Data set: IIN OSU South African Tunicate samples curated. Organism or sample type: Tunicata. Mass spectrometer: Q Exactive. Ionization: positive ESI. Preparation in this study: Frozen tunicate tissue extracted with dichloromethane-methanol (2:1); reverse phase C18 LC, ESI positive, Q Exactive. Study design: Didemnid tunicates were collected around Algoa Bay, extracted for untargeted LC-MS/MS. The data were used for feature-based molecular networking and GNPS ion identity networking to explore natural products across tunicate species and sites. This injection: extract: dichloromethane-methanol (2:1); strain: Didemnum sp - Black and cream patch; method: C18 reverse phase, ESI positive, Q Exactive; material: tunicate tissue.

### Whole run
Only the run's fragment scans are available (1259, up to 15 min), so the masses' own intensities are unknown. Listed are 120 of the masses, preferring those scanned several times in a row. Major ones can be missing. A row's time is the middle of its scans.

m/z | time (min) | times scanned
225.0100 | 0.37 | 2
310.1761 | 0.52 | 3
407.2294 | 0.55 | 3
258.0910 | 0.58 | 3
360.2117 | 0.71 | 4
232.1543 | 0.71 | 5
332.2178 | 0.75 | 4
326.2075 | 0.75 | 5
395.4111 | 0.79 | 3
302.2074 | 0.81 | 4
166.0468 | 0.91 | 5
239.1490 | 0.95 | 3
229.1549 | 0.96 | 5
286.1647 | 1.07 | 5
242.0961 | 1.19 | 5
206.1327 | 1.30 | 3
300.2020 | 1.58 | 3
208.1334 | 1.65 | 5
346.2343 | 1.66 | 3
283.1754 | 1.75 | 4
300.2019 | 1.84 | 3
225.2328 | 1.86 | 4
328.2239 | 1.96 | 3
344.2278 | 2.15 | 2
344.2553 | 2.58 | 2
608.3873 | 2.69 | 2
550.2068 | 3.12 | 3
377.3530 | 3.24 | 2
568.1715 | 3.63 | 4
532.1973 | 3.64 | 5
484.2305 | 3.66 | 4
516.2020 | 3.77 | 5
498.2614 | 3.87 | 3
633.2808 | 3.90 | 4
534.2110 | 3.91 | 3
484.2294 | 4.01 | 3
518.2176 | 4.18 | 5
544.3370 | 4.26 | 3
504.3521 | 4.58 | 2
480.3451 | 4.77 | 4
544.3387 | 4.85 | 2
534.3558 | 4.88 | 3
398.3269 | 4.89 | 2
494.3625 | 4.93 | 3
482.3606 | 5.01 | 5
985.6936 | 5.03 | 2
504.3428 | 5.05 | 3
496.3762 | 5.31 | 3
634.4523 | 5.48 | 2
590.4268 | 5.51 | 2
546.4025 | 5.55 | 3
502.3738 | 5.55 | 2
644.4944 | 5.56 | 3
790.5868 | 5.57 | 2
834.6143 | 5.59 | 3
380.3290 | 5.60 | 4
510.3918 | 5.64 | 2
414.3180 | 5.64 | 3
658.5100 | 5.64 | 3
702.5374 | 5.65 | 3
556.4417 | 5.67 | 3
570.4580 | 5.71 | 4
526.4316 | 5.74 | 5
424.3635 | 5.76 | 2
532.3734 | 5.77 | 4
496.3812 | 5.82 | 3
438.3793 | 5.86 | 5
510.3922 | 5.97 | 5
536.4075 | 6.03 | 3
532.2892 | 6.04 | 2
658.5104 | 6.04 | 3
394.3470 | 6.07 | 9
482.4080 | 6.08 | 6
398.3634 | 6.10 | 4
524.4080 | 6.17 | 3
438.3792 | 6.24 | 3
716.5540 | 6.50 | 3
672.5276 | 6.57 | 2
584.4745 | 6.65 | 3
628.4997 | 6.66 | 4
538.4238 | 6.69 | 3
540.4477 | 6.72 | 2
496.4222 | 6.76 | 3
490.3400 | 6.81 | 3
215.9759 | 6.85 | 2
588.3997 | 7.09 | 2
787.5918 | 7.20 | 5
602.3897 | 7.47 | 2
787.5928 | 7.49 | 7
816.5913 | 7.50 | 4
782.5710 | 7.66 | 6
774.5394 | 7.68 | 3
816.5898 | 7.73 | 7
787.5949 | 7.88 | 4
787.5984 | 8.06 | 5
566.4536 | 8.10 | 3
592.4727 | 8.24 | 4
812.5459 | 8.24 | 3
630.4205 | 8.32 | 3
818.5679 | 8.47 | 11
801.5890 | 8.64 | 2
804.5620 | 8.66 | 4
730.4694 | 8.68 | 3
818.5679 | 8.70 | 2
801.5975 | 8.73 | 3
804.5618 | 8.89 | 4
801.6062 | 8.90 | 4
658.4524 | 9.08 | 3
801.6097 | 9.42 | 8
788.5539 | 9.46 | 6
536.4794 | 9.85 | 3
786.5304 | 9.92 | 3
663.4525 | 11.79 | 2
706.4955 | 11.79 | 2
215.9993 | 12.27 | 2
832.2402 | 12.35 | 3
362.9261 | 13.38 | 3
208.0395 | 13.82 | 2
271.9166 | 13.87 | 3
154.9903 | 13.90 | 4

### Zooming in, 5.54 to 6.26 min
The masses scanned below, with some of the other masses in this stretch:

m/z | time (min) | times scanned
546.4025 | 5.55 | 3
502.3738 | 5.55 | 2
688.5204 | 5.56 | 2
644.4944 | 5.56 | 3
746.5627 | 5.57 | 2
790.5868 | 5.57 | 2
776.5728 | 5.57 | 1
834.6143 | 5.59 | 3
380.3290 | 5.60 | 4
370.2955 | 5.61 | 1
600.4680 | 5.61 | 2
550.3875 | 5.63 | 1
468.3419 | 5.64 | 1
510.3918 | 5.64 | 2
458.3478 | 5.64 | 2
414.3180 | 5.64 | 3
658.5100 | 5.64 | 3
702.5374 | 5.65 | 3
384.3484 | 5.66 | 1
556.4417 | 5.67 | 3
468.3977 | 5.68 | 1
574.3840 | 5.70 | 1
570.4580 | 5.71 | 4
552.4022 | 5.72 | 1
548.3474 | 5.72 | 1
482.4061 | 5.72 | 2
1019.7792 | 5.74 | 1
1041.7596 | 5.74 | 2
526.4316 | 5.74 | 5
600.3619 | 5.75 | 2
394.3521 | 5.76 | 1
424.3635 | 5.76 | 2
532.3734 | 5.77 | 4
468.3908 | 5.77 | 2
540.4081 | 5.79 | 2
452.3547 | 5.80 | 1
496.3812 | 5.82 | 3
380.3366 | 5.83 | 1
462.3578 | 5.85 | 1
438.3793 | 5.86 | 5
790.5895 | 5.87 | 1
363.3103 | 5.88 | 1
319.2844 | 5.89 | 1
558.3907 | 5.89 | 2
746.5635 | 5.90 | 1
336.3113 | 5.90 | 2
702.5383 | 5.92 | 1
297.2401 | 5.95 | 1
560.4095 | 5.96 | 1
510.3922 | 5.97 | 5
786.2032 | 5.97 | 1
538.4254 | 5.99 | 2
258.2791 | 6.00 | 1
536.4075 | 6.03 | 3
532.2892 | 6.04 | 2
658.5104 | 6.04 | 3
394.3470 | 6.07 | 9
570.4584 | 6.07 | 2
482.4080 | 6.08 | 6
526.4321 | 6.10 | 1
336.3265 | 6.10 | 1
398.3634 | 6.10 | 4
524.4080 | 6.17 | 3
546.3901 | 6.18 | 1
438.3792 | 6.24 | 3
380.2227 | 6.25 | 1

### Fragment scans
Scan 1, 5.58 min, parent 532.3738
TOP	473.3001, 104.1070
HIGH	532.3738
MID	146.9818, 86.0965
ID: Likely the lipid LPC O-18:0 (C26H56NO6P, [M+Na]+). (p = 0.84).
Fragment ions: 532.3738 precursor; 473.3001 C23H47NaO6P+; 146.9818 C2H5NaO4P+; 104.1070 C5H14NO+; 86.0965 C5H12N+

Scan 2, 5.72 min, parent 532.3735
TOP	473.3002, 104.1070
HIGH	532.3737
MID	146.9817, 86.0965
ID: Likely the lipid LPC O-18:0 (C26H56NO6P, [M+Na]+). (p = 0.84).
Fragment ions: 532.3737 precursor; 473.3002 C23H47NaO6P+; 146.9817 C2H5NaO4P+; 104.1070 C5H14NO+; 86.0965 C5H12N+

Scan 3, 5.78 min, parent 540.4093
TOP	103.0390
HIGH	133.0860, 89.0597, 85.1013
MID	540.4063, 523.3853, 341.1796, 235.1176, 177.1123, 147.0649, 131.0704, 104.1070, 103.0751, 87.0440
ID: Ion C27H58NO9+, likely [M+NH4]+ of C27H54O9; structure open. (p = 0.92). Class: Carboxylic acids and derivatives.
Chance of each structure for C27H54O9 [M+NH4]+: CCCCCCCCCCCCCOCCOCCOCCOCCOCCOCCOCC(=O)O, p=13%; not listed, p=87%
Fragment ions: 540.4063 precursor; 523.3853 C27H55O9+; 341.1796 C14H29O9+; 235.1176 C10H19O6+; 177.1123 C8H17O4+; 147.0649 C6H11O4+; 133.0860 C6H13O3+; 131.0704 C6H11O3+; 103.0751 C5H11O2+; 103.0390 C4H7O3+; 89.0597 C4H9O2+; 87.0440 C4H7O2+; 85.1013 C6H13+

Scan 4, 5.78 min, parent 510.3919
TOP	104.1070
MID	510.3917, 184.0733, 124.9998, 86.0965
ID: Likely the lipid LPC O-18:0 (C26H56NO6P, [M+H]+). (p = 0.77).
Fragment ions: 510.3917 precursor; 184.0733 C5H15NO4P+; 124.9998 C2H6O4P+; 104.1070 C5H14NO+; 86.0965 C5H12N+

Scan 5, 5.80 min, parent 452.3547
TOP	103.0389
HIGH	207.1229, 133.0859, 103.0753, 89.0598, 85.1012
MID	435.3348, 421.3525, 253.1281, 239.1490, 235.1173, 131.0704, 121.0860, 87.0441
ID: Ion C23H50NO7+, likely [M+NH4]+ of C23H46O7; structure open. (p = 0.91).
Fragment ions: 253.1281 C10H21O7+; 239.1490 C10H23O6+; 235.1173 C10H19O6+; 207.1229 C9H19O5+; 133.0859 C6H13O3+; 131.0704 C6H11O3+; 121.0860 C5H13O3+; 103.0753 C5H11O2+; 103.0389 C4H7O3+; 89.0598 C4H9O2+; 87.0441 C4H7O2+; 85.1012 C6H13+

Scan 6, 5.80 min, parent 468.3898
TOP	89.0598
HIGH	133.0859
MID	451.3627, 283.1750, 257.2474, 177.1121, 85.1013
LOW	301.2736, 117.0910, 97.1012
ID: Ion C24H54NO7+, likely [M+NH4]+ of C24H50O7; structure open. (p = 0.82).
Chance of each structure for C24H50O7 [M+NH4]+: Hexaethylene glycol monododecyl ether, CCCCCCCCCCCCOCCOCCOCCOCCOCCOCCO, p=38%; CCCCCCCCCCC(C)OCCOCCOCCOCCOCCOCCO (in silico), p=5%; not listed, p=57%
Fragment ions: 451.3627 C24H51O7+; 283.1750 C12H27O7+; 257.2474 C16H33O2+; 85.1013 C6H13+

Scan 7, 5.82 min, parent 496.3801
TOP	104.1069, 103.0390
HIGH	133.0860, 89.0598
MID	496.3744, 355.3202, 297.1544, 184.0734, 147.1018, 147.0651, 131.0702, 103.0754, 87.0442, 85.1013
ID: Small ions: 147.1018 C7H15O3+, 104.1069 C5H14NO+, 103.0390 C4H7O3+, 89.0598 C4H9O2+, 87.0442 C4H7O2+, 85.1013 C6H13+. Often a marker: 104.1069 (choline), 89.0598 (polyethylene glycol unit); isomers are possible.

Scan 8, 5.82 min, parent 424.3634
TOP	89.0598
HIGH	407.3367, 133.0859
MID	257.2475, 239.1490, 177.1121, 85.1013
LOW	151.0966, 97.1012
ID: [M+NH4]+ of C22H46O6; probably Laureth-5, CCCCCCCCCCCCOCCOCCOCCOCCOCCO or a near isomer. (p = 0.82).
Fragment ions: 407.3367 C22H47O6+; 239.1490 C10H23O6+; 151.0966 C6H15O4+; 85.1013 C6H13+

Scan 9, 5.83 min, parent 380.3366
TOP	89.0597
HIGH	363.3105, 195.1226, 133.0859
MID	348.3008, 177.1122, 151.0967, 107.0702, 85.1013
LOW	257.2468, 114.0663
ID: [M+NH4]+ of C20H42O5; probably 3,6,9,12-Tetraoxatetracosan-1-ol, CCCCCCCCCCCCOCCOCCOCCOCCO or a near isomer. (p = 0.82). Class: Organooxygen compounds.
Fragment ions: 363.3105 C20H43O5+; 195.1226 C8H19O5+; 151.0967 C6H15O4+; 107.0702 C4H11O3+; 85.1013 C6H13+

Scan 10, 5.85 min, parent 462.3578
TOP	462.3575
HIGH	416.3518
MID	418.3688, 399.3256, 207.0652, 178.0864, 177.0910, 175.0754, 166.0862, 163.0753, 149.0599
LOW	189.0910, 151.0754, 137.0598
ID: Ion formula C28H48NO4+; adduct and structure open. (p = 0.99).
Fragment ions: 462.3575 precursor; 418.3688 C27H48NO2+; 416.3518 C27H46NO2+; 399.3256 C27H43O2+; 207.0652 C11H11O4+; 189.0910 C12H13O2+; 178.0864 C10H12NO2+; 177.0910 C11H13O2+; 175.0754 C11H11O2+; 166.0862 C9H12NO2+; 163.0753 C10H11O2+; 151.0754 C9H11O2+; 149.0599 C9H9O2+; 137.0598 C8H9O2+

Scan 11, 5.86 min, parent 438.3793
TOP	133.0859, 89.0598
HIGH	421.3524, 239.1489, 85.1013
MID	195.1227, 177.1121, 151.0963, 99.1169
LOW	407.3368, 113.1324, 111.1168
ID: Ion C23H52NO6+, likely [M+NH4]+ of C23H48O6; structure open. (p = 0.99).
Fragment ions: 421.3524 C23H49O6+; 239.1489 C10H23O6+; 195.1227 C8H19O5+; 151.0963 C6H15O4+; 113.1324 C8H17+; 111.1168 C8H15+; 99.1169 C7H15+; 85.1013 C6H13+

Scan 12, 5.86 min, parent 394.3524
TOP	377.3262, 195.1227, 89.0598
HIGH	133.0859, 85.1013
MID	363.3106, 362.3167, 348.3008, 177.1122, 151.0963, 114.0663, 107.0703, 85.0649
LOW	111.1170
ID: Ion C21H48NO5+, likely [M+NH4]+ of C21H44O5; structure open. A better scan would help confirm this. (p = 0.91).
Chance of each structure for C21H44O5 [M+NH4]+: 2-[2-[2-(2-tridecoxyethoxy)ethoxy]ethoxy]ethanol, CCCCCCCCCCCCCOCCOCCOCCOCCO, p=12%; 2-[2-[2-(2-tridecan-7-yloxyethoxy)ethoxy]ethoxy]ethanol, CCCCCCC(CCCCCC)OCCOCCOCCOCCO, p=6%; CCCCCCCCCCCC(C)OCCOCCOCCOCCO (in silico), p=4%; not listed, p=78%
Fragment ions: 377.3262 C21H45O5+; 363.3106 C20H43O5+; 195.1227 C8H19O5+; 151.0963 C6H15O4+; 111.1170 C8H15+; 107.0703 C4H11O3+; 85.1013 C6H13+; 85.0649 C5H9O+

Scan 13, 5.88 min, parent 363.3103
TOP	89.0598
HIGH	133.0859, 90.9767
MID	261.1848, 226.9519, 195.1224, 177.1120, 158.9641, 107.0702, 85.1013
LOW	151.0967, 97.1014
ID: Appears at about the same time as scan 9, and the two masses fit one molecule, C20H42O5, as [M+NH4]+ there and [M+H]+ here. That would make the ion C20H43O5+.
Fragment ions: 195.1224 C8H19O5+; 151.0967 C6H15O4+; 107.0702 C4H11O3+; 85.1013 C6H13+

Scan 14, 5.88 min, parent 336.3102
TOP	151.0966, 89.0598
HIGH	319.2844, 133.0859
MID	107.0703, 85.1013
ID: [M+NH4]+ of C18H38O4; probably Triethylene Glycol Monododecyl Ether, CCCCCCCCCCCCOCCOCCOCCO or a near isomer. (p = 0.72).
Fragment ions: 319.2844 C18H39O4+; 151.0966 C6H15O4+; 107.0703 C4H11O3+; 85.1013 C6H13+

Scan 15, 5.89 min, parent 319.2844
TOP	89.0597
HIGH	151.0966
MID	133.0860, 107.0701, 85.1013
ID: Appears at about the same time as scan 14, and together they fit one molecule, C18H38O4, as [M+NH4]+ there and [M+H]+ here. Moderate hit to Triethylene Glycol Monododecyl Ether, CCCCCCCCCCCCOCCOCCOCCO; C18H38O4 as [M+H]+. The formula is firmer than the structure. The spectrum does not place double bonds or branches.
Fragment ions: 151.0966 C6H15O4+; 107.0701 C4H11O3+; 85.1013 C6H13+

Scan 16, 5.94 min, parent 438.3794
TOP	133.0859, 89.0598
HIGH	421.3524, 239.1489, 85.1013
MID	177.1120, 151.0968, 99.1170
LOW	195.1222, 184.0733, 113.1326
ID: Ion C23H52NO6+, likely [M+NH4]+ of C23H48O6; structure open. (p = 0.98).
Fragment ions: 421.3524 C23H49O6+; 239.1489 C10H23O6+; 195.1222 C8H19O5+; 151.0968 C6H15O4+; 99.1170 C7H15+; 85.1013 C6H13+

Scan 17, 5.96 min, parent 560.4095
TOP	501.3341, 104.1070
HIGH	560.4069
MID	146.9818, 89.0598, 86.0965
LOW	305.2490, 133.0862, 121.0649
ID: Likely the lipid LPC O-20:0 (C28H60NO6P, [M+Na]+). (p = 0.90).
Fragment ions: 560.4069 precursor; 501.3341 C25H51NaO6P+; 146.9818 C2H5NaO4P+; 104.1070 C5H14NO+; 86.0965 C5H12N+

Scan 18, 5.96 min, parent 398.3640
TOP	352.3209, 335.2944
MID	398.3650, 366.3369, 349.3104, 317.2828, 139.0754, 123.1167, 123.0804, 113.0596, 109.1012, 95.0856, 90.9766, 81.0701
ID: Ion formula C24H48NO3+; adduct and structure open. (p = 0.98).
Fragment ions: 398.3650 precursor; 366.3369 C23H44NO2+; 352.3209 C22H42NO2+; 349.3104 C23H41O2+; 335.2944 C22H39O2+; 317.2828 C22H37O+; 139.0754 C8H11O2+; 123.1167 C9H15+; 123.0804 C8H11O+; 113.0596 C6H9O2+; 109.1012 C8H13+; 95.0856 C7H11+; 81.0701 C6H9+

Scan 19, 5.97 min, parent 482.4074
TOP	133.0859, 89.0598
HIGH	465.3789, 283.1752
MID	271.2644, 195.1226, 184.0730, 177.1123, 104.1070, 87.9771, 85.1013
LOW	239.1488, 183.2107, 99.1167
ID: Ion formula C25H56NO7+; adduct and structure open. (p = 0.99).
Fragment ions: 465.3789 C25H53O7+; 283.1752 C12H27O7+; 239.1488 C10H23O6+; 195.1226 C8H19O5+; 99.1167 C7H15+; 85.1013 C6H13+

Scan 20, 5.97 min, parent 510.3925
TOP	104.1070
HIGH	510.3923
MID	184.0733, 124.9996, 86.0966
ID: Likely the lipid LPC O-18:0 (C26H56NO6P, [M+H]+). (p = 0.77).
Fragment ions: 510.3923 precursor; 184.0733 C5H15NO4P+; 124.9996 C2H6O4P+; 104.1070 C5H14NO+; 86.0966 C5H12N+

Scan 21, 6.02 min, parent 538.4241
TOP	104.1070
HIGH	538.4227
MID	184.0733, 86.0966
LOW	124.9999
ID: Elutes with scan 17, and together they fit one molecule, C28H60NO6P, as [M+Na]+ there and [M+H]+ here. That would make the ion C28H61NO6P+.
Fragment ions: 538.4227 precursor; 184.0733 C5H15NO4P+; 124.9999 C2H6O4P+; 104.1070 C5H14NO+; 86.0966 C5H12N+

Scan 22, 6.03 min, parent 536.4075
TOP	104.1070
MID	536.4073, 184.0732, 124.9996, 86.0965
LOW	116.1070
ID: Likely the lipid LPC O-20:1 (C28H58NO6P, [M+H]+). (p = 0.86).
Fragment ions: 536.4073 precursor; 184.0732 C5H15NO4P+; 124.9996 C2H6O4P+; 104.1070 C5H14NO+; 86.0965 C5H12N+

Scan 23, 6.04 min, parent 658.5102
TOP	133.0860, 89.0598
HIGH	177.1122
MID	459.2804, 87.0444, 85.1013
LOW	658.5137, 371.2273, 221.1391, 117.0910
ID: Ion C33H72NO11+, likely [M+NH4]+ of C33H68O11; structure open. (p = 0.77).
Chance of each structure for C33H68O11 [M+NH4]+: C13-Alcohol-10-ethoxylate, CCCCCCCCCCCCCOCCOCCOCCOCCOCCOCCOCCOCCOCCOCCO, p=23%; CCCCCCCCCCCC(C)OCCOCCOCCOCCOCCOCCOCCOCCOCCOCCO, p=20%; CC(C)CCCCCCCCCCOCCOCCOCCOCCOCCOCCOCCOCCOCCOCCO, p=5%; not listed, p=52%
Fragment ions: 658.5137 precursor; 459.2804 C20H43O11+; 221.1391 C10H21O5+; 177.1122 C8H17O4+; 133.0860 C6H13O3+; 89.0598 C4H9O2+; 87.0444 C4H7O2+; 85.1013 C6H13+

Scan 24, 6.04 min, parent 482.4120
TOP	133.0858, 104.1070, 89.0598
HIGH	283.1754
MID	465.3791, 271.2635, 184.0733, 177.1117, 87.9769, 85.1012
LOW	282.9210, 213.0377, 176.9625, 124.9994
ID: Small ions: 104.1070 C5H14NO+, 89.0598 C4H9O2+, 85.1012 C6H13+. Often a marker: 104.1070 (choline), 89.0598 (polyethylene glycol unit); isomers are possible.

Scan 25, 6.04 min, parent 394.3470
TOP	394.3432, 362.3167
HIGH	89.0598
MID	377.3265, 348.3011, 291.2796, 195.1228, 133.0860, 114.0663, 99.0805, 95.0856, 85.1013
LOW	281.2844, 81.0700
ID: Small ions: 95.0856 C7H11+, 89.0598 C4H9O2+, 85.1013 C6H13+. Often a marker: 89.0598 (polyethylene glycol unit); isomers are possible.

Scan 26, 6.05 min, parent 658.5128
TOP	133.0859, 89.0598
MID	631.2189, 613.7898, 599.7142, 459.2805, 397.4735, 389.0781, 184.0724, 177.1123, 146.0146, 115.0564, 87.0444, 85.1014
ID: Ion C33H72NO11+, likely [M+NH4]+ of C33H68O11; structure open. (p = 0.76). Class: Organooxygen compounds.
Chance of each structure for C33H68O11 [M+NH4]+: C13-Alcohol-10-ethoxylate, CCCCCCCCCCCCCOCCOCCOCCOCCOCCOCCOCCOCCOCCOCCO, p=23%; CCCCCCCCCCCC(C)OCCOCCOCCOCCOCCOCCOCCOCCOCCOCCO, p=20%; CC(C)CCCCCCCCCCOCCOCCOCCOCCOCCOCCOCCOCCOCCOCCO, p=5%; not listed, p=52%
Fragment ions: 459.2805 C20H43O11+; 177.1123 C8H17O4+; 133.0859 C6H13O3+; 89.0598 C4H9O2+; 87.0444 C4H7O2+; 85.1014 C6H13+

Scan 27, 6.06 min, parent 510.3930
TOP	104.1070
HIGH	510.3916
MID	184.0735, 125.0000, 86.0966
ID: Likely the lipid LPC O-18:0 (C26H56NO6P, [M+H]+). (p = 0.76).
Fragment ions: 510.3916 precursor; 184.0735 C5H15NO4P+; 125.0000 C2H6O4P+; 104.1070 C5H14NO+; 86.0966 C5H12N+

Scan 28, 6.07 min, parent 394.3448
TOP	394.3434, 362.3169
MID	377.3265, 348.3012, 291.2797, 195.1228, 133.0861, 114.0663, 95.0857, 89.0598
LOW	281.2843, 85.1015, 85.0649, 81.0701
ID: Small ions: 95.0857 C7H11+, 89.0598 C4H9O2+.

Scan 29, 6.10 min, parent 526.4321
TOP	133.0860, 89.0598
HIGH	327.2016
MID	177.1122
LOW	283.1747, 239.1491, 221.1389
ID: Ion C27H60NO8+, likely [M+NH4]+ of C27H56O8; structure open. (p = 0.99). Class: Organooxygen compounds.
Chance of each structure for C27H56O8 [M+NH4]+: CCCCCCCCCCCCCOCCOCCOCCOCCOCCOCCOCCO, p=19%; CCCCCCCCCCCC(C)OCCOCCOCCOCCOCCOCCOCCO (in silico), p=10%; not listed, p=71%
Fragment ions: 327.2016 C14H31O8+; 239.1491 C10H23O6+

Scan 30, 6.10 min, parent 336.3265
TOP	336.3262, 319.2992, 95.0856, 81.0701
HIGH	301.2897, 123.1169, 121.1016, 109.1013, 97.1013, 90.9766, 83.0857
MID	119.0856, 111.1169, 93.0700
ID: Ion C22H42NO+, likely [M+H]+ of C22H41NO; structure open. (p = 0.94).
Fragment ions: 336.3262 precursor; 319.2992 C22H39O+; 301.2897 C22H37+; 123.1169 C9H15+; 121.1016 C9H13+; 119.0856 C9H11+; 111.1169 C8H15+; 109.1013 C8H13+; 97.1013 C7H13+; 95.0856 C7H11+; 93.0700 C7H9+; 83.0857 C6H11+; 81.0701 C6H9+

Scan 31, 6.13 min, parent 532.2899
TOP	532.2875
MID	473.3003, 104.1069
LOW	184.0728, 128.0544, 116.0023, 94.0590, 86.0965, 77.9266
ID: Small ions: 104.1069 C5H14NO+, 86.0965 C5H12N+. Often a marker: 104.1069 (choline); isomers are possible.

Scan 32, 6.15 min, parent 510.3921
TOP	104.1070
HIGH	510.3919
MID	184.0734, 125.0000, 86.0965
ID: Likely the lipid LPC O-18:0 (C26H56NO6P, [M+H]+). (p = 0.76).
Fragment ions: 510.3919 precursor; 184.0734 C5H15NO4P+; 125.0000 C2H6O4P+; 104.1070 C5H14NO+; 86.0965 C5H12N+

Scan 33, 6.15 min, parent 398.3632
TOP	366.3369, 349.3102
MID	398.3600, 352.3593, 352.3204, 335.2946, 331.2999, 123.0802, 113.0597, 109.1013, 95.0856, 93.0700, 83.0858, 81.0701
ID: Ion formula C24H48NO3+; adduct and structure open. (p = 0.99).
Fragment ions: 398.3600 precursor; 366.3369 C23H44NO2+; 352.3593 C23H46NO+; 352.3204 C22H42NO2+; 349.3102 C23H41O2+; 335.2946 C22H39O2+; 331.2999 C23H39O+; 123.0802 C8H11O+; 113.0597 C6H9O2+; 109.1013 C8H13+; 95.0856 C7H11+; 93.0700 C7H9+; 83.0858 C6H11+; 81.0701 C6H9+

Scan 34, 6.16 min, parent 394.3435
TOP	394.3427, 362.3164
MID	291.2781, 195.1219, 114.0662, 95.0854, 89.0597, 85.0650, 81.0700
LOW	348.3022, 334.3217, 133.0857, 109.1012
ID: Formula candidates: C23H44N3O2+, score 0.25. Losses from the precursor: CH4O to 362.3164. Small ions: 95.0854 C7H11+, 89.0597 C4H9O2+, 85.0650 C5H9O+, 81.0700 C6H9+.

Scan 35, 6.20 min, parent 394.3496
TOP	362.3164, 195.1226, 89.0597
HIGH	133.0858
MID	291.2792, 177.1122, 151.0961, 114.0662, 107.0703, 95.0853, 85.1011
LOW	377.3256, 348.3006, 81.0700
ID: Small ions: 107.0703 C4H11O3+, 95.0853 C7H11+, 89.0597 C4H9O2+, 85.1011 C6H13+. Often a marker: 89.0597 (polyethylene glycol unit); isomers are possible.

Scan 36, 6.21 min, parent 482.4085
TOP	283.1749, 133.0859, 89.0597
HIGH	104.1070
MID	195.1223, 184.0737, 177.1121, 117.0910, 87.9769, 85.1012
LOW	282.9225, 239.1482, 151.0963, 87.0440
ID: Tentative composition C25H56NO7+. A better scan would help confirm this. (p = 0.87).
Fragment ions: 283.1749 C12H27O7+; 195.1223 C8H19O5+; 117.0910 C6H13O2+; 85.1012 C6H13+

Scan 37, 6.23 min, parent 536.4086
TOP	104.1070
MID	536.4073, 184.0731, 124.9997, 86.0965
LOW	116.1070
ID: Likely the lipid LPC O-20:1 (C28H58NO6P, [M+H]+). (p = 0.86).
Fragment ions: 536.4073 precursor; 184.0731 C5H15NO4P+; 124.9997 C2H6O4P+; 104.1070 C5H14NO+; 86.0965 C5H12N+

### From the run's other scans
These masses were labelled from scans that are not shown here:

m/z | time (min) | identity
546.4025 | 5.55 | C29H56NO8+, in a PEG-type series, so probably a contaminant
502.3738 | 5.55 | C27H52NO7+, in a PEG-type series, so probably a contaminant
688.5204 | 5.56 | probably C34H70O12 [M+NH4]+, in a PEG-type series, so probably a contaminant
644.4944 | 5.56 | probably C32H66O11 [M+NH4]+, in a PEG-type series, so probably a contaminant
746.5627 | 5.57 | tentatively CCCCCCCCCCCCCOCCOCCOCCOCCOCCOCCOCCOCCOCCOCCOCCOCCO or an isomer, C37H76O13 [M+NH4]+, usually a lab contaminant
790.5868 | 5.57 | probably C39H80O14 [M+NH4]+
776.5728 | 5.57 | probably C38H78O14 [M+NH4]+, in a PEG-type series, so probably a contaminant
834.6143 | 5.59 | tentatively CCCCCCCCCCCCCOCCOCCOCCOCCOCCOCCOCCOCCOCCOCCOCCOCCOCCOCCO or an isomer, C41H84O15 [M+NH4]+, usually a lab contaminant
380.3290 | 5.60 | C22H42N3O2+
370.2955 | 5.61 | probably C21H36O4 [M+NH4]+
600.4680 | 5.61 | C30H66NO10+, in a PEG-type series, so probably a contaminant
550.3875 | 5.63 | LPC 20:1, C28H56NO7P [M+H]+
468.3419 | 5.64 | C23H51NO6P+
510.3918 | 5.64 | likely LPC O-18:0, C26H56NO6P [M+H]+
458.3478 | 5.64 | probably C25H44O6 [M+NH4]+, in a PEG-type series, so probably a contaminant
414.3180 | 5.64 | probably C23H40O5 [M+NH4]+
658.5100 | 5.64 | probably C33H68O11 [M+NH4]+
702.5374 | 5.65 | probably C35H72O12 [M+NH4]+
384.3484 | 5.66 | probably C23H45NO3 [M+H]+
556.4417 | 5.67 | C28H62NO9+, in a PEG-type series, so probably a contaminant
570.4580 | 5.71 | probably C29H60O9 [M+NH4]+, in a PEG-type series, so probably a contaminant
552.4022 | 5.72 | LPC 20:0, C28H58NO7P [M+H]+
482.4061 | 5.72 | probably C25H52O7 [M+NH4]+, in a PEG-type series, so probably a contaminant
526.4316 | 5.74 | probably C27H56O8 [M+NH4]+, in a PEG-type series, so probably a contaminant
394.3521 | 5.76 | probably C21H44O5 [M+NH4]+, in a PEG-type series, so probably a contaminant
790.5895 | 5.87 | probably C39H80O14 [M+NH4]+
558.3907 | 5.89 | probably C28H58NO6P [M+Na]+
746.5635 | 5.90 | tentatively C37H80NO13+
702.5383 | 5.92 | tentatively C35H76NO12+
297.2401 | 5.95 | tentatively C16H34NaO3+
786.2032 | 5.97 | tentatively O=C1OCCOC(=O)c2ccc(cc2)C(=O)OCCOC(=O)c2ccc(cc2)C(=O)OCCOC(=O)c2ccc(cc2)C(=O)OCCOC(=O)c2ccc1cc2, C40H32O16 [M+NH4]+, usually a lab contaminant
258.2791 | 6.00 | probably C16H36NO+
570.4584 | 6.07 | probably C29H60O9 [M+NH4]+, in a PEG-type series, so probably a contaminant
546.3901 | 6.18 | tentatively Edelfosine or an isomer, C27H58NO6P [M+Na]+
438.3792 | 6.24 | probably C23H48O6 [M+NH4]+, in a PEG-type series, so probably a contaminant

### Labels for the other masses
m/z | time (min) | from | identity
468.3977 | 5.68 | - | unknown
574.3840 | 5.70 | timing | probably [M+Na]+ of the molecule that gives 552.4022 (LPC 20:0)
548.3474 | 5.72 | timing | probably [M+K]+ of the molecule that gives 532.3734 (likely LPC O-18:0)
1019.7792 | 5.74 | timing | probably [2M+H]+ of the molecule that gives 532.3734 (likely LPC O-18:0)
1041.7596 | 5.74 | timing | probably [2M+Na]+ of the molecule that gives 532.3734 (likely LPC O-18:0)
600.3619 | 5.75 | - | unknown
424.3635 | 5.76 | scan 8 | likely Laureth-5 or an isomer, C22H46O6 [M+NH4]+, usually a lab contaminant
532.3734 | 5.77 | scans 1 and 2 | likely LPC O-18:0, C26H56NO6P [M+Na]+
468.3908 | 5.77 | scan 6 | probably C24H50O7 [M+NH4]+, in a PEG-type series, so probably a contaminant
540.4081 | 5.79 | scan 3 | probably C27H54O9 [M+NH4]+
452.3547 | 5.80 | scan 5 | probably C23H46O7 [M+NH4]+
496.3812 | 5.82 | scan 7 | unknown
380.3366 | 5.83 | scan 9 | likely 3,6,9,12-Tetraoxatetracosan-1-ol or an isomer, C20H42O5 [M+NH4]+, usually a lab contaminant
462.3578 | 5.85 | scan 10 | C28H48NO4+
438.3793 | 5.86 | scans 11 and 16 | probably C23H48O6 [M+NH4]+, in a PEG-type series, so probably a contaminant
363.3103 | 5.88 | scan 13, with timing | probably [M+H]+ of the molecule that gives 380.3366 (likely 3,6,9,12-Tetraoxatetracosan-1-ol or an isomer), usually a lab contaminant
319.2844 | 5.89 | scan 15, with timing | probably [M+H]+ of the molecule that gives 336.3113 (likely Triethylene Glycol Monododecyl Ether or an isomer), usually a lab contaminant
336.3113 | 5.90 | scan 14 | likely Triethylene Glycol Monododecyl Ether or an isomer, C18H38O4 [M+NH4]+, usually a lab contaminant
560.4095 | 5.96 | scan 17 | likely LPC O-20:0, C28H60NO6P [M+Na]+
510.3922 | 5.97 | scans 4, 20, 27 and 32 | likely LPC O-18:0, C26H56NO6P [M+H]+
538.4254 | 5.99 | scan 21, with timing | probably [M+H]+ of the molecule that gives 560.4095 (likely LPC O-20:0)
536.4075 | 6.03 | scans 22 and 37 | likely LPC O-20:1, C28H58NO6P [M+H]+
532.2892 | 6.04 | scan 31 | unknown
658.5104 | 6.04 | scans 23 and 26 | probably C33H68O11 [M+NH4]+
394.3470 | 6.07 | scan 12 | probably C21H44O5 [M+NH4]+
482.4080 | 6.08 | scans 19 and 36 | C25H56NO7+, in a PEG-type series, so probably a contaminant
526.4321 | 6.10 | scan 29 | probably C27H56O8 [M+NH4]+, in a PEG-type series, so probably a contaminant
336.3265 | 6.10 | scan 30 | probably C22H41NO [M+H]+
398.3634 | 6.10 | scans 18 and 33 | C24H48NO3+
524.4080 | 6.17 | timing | probably [M+H]+ of the molecule that gives 546.3901 (tentatively Edelfosine or an isomer)
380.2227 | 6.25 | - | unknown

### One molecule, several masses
- At 5.72 min, 2 masses probably come from one molecule, LPC 20:0 (C28H58NO7P): 552.4022 [M+H]+ and 574.3840 [M+Na]+.
- At 5.77 min, 4 masses probably come from one molecule, likely LPC O-18:0 (C26H56NO6P): 532.3734 [M+Na]+, 548.3474 [M+K]+, 1019.7792 [2M+H]+ and 1041.7596 [2M+Na]+.
- At 5.83 min, 2 masses probably come from one molecule, likely 3,6,9,12-Tetraoxatetracosan-1-ol or an isomer (C20H42O5), usually a lab contaminant: 380.3366 [M+NH4]+ and 363.3103 [M+H]+.
- At 5.90 min, 2 masses probably come from one molecule, likely Triethylene Glycol Monododecyl Ether or an isomer (C18H38O4), usually a lab contaminant: 336.3113 [M+NH4]+ and 319.2844 [M+H]+.
- At 5.96 min, 2 masses probably come from one molecule, likely LPC O-20:0 (C28H60NO6P): 560.4095 [M+Na]+ and 538.4254 [M+H]+.
- At 6.18 min, 2 masses probably come from one molecule, tentatively Edelfosine or an isomer (C27H58NO6P): 546.3901 [M+Na]+ and 524.4080 [M+H]+.